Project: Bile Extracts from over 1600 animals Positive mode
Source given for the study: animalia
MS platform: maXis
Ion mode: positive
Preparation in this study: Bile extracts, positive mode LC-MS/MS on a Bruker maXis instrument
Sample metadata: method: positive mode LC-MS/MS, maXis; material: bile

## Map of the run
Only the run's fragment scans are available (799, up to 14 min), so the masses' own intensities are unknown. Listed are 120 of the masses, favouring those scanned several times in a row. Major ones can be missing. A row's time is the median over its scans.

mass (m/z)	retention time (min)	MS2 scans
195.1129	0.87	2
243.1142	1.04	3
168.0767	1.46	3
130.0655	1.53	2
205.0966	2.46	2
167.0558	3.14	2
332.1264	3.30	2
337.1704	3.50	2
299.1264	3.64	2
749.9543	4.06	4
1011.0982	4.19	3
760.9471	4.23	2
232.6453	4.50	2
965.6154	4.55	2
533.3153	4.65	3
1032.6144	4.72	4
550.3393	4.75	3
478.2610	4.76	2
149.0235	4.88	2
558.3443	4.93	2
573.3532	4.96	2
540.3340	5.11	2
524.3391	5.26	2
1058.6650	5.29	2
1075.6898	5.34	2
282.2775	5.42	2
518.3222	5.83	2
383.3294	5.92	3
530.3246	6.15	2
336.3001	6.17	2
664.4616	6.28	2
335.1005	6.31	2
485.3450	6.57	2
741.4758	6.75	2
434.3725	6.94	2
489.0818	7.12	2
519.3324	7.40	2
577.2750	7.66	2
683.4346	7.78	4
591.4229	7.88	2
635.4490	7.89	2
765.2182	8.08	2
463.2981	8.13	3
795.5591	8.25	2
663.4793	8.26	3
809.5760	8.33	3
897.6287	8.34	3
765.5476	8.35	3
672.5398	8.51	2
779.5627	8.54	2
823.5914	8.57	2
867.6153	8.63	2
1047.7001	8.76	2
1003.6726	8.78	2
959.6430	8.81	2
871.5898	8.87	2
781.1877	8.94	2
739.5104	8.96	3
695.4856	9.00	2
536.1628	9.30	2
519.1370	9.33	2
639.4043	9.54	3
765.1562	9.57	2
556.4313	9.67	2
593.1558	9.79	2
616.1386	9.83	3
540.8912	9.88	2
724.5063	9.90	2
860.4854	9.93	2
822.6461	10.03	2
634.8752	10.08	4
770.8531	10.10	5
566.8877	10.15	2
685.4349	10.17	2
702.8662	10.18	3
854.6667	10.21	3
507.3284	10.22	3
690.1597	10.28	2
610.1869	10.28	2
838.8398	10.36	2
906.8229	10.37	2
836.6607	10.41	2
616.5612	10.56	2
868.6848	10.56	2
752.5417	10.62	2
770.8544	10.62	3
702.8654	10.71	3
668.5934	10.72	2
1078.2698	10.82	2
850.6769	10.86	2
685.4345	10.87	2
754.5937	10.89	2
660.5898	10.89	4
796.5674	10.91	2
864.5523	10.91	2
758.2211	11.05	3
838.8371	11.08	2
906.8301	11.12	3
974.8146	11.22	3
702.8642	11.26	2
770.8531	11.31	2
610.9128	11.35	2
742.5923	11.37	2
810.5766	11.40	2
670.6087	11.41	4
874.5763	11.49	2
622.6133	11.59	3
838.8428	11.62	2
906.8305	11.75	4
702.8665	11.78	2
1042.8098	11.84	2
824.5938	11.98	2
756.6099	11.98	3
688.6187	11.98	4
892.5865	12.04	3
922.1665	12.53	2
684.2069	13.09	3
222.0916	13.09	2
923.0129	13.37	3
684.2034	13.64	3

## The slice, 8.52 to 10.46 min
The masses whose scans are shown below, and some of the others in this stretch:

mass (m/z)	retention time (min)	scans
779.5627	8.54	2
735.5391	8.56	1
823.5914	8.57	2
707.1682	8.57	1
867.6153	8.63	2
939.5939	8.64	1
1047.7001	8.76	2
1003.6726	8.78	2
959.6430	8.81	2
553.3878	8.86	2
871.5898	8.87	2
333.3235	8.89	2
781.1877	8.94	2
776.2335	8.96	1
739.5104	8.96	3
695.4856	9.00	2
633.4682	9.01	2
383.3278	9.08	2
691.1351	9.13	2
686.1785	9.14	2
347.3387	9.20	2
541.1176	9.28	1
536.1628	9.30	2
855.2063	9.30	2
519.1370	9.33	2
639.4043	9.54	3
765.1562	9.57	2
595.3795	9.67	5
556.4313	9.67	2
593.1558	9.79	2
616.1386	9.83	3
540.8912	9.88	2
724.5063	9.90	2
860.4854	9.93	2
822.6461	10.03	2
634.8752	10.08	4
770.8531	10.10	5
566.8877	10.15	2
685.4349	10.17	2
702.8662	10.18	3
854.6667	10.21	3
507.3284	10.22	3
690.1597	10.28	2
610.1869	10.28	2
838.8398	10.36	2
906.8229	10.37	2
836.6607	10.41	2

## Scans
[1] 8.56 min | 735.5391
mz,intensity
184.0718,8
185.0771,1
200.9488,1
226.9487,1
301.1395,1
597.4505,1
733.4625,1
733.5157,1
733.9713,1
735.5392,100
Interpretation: Tentatively the lipid SM 37:6;O2 (C42H75N2O6P, [M+H]+). This scan alone may not settle the call.
Peak assignments:
184.0718 C5H15NO4P+
735.5392 C42H76N2O6P+ precursor

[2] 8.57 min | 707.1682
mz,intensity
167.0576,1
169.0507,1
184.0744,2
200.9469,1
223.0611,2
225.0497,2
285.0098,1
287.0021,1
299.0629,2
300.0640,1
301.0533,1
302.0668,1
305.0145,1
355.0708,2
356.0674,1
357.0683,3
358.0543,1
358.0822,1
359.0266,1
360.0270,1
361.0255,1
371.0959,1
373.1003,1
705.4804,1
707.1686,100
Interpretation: Likely siloxane background ion. This scan alone may not settle the call.

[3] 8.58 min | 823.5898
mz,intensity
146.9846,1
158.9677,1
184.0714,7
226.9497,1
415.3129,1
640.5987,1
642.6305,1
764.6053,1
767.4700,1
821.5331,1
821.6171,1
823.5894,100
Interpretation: Best ion formula, uncertain: C46H84N2O8P+.
Peak assignments:
146.9846 C4H4O4P+
158.9677 CH4O7P+
823.5894 C46H84N2O8P+ precursor

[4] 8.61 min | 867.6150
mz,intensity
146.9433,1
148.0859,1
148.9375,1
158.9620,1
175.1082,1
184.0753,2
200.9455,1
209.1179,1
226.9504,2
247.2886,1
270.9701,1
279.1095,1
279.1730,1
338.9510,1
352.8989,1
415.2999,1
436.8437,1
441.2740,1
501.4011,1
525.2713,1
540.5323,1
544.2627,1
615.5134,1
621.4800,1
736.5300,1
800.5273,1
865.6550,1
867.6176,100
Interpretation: Tentatively the lipid PC 40:6;O (C48H84NO9P, [M+NH4]+). This scan alone may not settle the call.
Peak assignments:
175.1082 C7H15N2O3+
184.0753 C12H10NO+
209.1179 C12H17O3+
279.1095 C10H20N2O5P+
415.2999 C30H39O+
525.2713 C26H42N2O7P+
540.5323 C34H70NO3+
544.2627 C26H43NO9P+
867.6176 C48H88N2O9P+ precursor

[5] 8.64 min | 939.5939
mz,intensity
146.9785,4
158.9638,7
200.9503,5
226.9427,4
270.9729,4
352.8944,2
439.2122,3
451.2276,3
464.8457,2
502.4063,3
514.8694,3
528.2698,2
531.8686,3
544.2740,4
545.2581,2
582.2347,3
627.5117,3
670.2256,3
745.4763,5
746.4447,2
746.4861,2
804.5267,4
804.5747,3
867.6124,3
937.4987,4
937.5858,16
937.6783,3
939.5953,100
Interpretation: Best ion formula, uncertain: C49H89NaO13P+. This scan alone may not settle the call.

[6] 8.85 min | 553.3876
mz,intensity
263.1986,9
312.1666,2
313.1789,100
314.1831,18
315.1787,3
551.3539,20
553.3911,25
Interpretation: Best ion formula, uncertain: C30H58NaO5S+.
Chance of each structure for C30H58O5S [M+Na]+:
Didodecyl 3,3'-sulphinylbispropionate, CCCCCCCCCCCCOC(=O)CC[S+]([O-])CCC(=O)OCCCCCCCCCCCC: 37%
other: 63%
Peak assignments:
313.1789 C15H30NaO3S+
553.3911 C30H58NaO5S+ precursor

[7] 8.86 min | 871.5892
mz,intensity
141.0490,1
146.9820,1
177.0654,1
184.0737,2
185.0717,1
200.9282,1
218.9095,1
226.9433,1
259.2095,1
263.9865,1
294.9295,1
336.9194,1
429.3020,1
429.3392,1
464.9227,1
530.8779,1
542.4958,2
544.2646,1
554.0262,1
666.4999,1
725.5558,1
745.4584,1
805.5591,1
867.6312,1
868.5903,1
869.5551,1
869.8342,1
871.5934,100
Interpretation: Best ion formula, uncertain: C48H85N2NaO8P+. Another ion of the same compound would help confirm this.
Peak assignments:
146.9820 C2H5NaO4P+
263.9865 C5H8NNaO8P+
544.2646 C27H42N2NaO6P+•
745.4584 C40H69NNaO8P+•
871.5934 C48H85N2NaO8P+ precursor

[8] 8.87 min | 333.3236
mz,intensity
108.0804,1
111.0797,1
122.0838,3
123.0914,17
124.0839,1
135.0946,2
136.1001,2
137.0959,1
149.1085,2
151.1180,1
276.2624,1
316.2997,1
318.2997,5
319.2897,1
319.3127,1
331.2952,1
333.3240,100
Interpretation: Best ion formula, uncertain: C22H41N2+. This scan alone may not settle the call.
Peak assignments:
122.0838 C7H10N2+•
123.0914 C7H11N2+
136.1001 C8H12N2+•
316.2997 C22H38N+ (NH3 lost)
333.3240 C22H41N2+ precursor

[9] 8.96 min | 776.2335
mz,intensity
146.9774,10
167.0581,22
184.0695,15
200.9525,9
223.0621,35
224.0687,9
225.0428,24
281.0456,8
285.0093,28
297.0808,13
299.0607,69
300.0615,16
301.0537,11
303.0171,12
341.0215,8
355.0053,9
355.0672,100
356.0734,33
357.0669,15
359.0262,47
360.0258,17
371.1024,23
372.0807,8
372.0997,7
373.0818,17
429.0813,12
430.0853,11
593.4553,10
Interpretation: Likely siloxane background ion.

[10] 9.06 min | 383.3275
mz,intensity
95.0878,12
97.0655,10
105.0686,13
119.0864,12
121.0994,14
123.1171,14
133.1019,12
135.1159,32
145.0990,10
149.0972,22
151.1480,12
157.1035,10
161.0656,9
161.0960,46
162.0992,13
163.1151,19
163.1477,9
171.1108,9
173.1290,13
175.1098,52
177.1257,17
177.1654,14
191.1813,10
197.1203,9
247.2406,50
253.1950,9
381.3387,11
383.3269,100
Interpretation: Tentatively CC(C)CCCC(C)C1CCC2C3=CC=C4CC(=O)CCC4(C)C3CCC21C (C27H42O, [M+H]+).

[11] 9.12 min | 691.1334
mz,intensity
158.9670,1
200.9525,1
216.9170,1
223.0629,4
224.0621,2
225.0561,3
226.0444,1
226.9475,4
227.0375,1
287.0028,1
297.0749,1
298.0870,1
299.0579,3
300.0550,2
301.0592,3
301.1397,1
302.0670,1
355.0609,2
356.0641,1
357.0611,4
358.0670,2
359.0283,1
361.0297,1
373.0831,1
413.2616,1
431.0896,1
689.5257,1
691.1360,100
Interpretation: Likely inorganic or metal-containing ion. This scan alone may not settle the call.

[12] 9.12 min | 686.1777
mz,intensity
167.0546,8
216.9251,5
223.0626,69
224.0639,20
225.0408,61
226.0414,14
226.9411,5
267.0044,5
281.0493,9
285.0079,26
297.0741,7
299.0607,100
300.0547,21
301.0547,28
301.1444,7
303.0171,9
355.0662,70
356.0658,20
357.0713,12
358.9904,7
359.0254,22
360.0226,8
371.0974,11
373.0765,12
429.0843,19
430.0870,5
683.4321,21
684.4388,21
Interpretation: Likely siloxane background ion.

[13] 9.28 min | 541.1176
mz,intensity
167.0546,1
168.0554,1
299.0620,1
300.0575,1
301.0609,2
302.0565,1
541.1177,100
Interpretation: Likely siloxane background ion.

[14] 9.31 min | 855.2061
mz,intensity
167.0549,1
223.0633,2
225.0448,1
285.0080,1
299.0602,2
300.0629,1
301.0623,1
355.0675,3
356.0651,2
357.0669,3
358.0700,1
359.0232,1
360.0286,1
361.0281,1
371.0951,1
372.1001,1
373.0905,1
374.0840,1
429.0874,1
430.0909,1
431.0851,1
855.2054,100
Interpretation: Best ion formula, uncertain: C42H40NaO18+. This scan alone may not settle the call.
Peak assignments:
167.0549 C5H11O6+
300.0629 C16H12O6+•
355.0675 C15H15O10+
855.2054 C42H40NaO18+ precursor

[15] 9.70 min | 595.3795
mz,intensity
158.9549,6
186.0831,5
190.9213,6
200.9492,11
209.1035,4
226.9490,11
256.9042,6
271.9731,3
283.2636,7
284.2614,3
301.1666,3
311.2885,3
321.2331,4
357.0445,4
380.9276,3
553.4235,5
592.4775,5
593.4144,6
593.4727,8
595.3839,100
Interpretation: Likely siloxane background ion. This scan alone may not settle the call.

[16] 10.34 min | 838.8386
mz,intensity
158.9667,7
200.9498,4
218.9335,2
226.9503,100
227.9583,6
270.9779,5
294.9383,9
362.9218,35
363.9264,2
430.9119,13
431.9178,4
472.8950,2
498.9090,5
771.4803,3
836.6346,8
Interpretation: Likely salt cluster ion.

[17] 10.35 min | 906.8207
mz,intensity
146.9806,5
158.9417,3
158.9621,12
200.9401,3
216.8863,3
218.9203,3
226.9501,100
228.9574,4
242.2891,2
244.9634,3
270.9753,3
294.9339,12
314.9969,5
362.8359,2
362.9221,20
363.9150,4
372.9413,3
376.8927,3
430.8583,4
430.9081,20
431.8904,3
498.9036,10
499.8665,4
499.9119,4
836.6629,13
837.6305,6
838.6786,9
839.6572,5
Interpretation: Likely salt cluster ion. This scan alone may not settle the call.

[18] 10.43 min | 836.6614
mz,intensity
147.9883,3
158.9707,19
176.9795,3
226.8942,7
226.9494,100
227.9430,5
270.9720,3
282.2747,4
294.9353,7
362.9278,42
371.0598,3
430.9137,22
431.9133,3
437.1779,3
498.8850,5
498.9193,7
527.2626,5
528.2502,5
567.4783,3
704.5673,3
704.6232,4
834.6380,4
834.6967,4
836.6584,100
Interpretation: The ion is C47H91NNaO9+. Another ion of the same compound would help confirm this. Some main peaks are unassigned, so the spectrum may be mixed.

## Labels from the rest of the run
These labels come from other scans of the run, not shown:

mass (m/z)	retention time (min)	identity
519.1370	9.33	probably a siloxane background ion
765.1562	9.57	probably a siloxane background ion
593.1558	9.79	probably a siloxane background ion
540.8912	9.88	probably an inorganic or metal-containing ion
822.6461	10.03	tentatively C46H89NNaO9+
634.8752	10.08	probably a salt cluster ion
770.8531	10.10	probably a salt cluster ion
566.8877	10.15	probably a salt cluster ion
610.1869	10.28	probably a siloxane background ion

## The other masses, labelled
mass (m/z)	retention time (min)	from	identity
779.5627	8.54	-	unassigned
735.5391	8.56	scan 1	tentatively SM 37:6;O2, C42H75N2O6P [M+H]+
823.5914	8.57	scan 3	tentatively C46H84N2O8P+
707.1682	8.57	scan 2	probably a siloxane background ion
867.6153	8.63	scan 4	tentatively PC 40:6;O, C48H84NO9P [M+NH4]+
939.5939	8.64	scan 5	tentatively C49H89NaO13P+
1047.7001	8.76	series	probably an ethoxylated polymer, one of a series with steps of C2H4O
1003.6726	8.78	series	probably an ethoxylated polymer, one of a series with steps of C2H4O
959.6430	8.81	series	probably an ethoxylated polymer, one of a series with steps of C2H4O
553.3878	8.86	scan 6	tentatively C30H58NaO5S+
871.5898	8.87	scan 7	tentatively C48H85N2NaO8P+
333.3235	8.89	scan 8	tentatively C22H41N2+
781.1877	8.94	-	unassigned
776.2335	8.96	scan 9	probably a siloxane background ion
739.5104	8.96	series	probably an ethoxylated polymer, one of a series with steps of C2H4O
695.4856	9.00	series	probably an ethoxylated polymer, one of a series with steps of C2H4O
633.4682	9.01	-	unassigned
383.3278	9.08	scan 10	tentatively CC(C)CCCC(C)C1CCC2C3=CC=C4CC(=O)CCC4(C)C3CCC21C, C27H42O [M+H]+
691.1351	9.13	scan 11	probably an inorganic or metal-containing ion
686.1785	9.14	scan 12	probably a siloxane background ion
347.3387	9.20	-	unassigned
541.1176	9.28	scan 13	probably a siloxane background ion
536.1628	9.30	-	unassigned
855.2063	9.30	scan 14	tentatively C42H40NaO18+
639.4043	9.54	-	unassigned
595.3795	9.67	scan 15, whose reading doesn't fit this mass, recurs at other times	unassigned (perhaps background, or a peak's tail)
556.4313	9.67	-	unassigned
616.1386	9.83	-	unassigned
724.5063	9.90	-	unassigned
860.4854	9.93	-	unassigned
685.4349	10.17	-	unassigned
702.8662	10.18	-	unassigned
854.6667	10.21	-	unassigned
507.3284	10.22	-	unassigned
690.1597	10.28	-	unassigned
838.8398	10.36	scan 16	probably a salt cluster ion
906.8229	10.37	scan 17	probably a salt cluster ion
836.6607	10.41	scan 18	probably C47H91NNaO9+ (the spectrum may be mixed)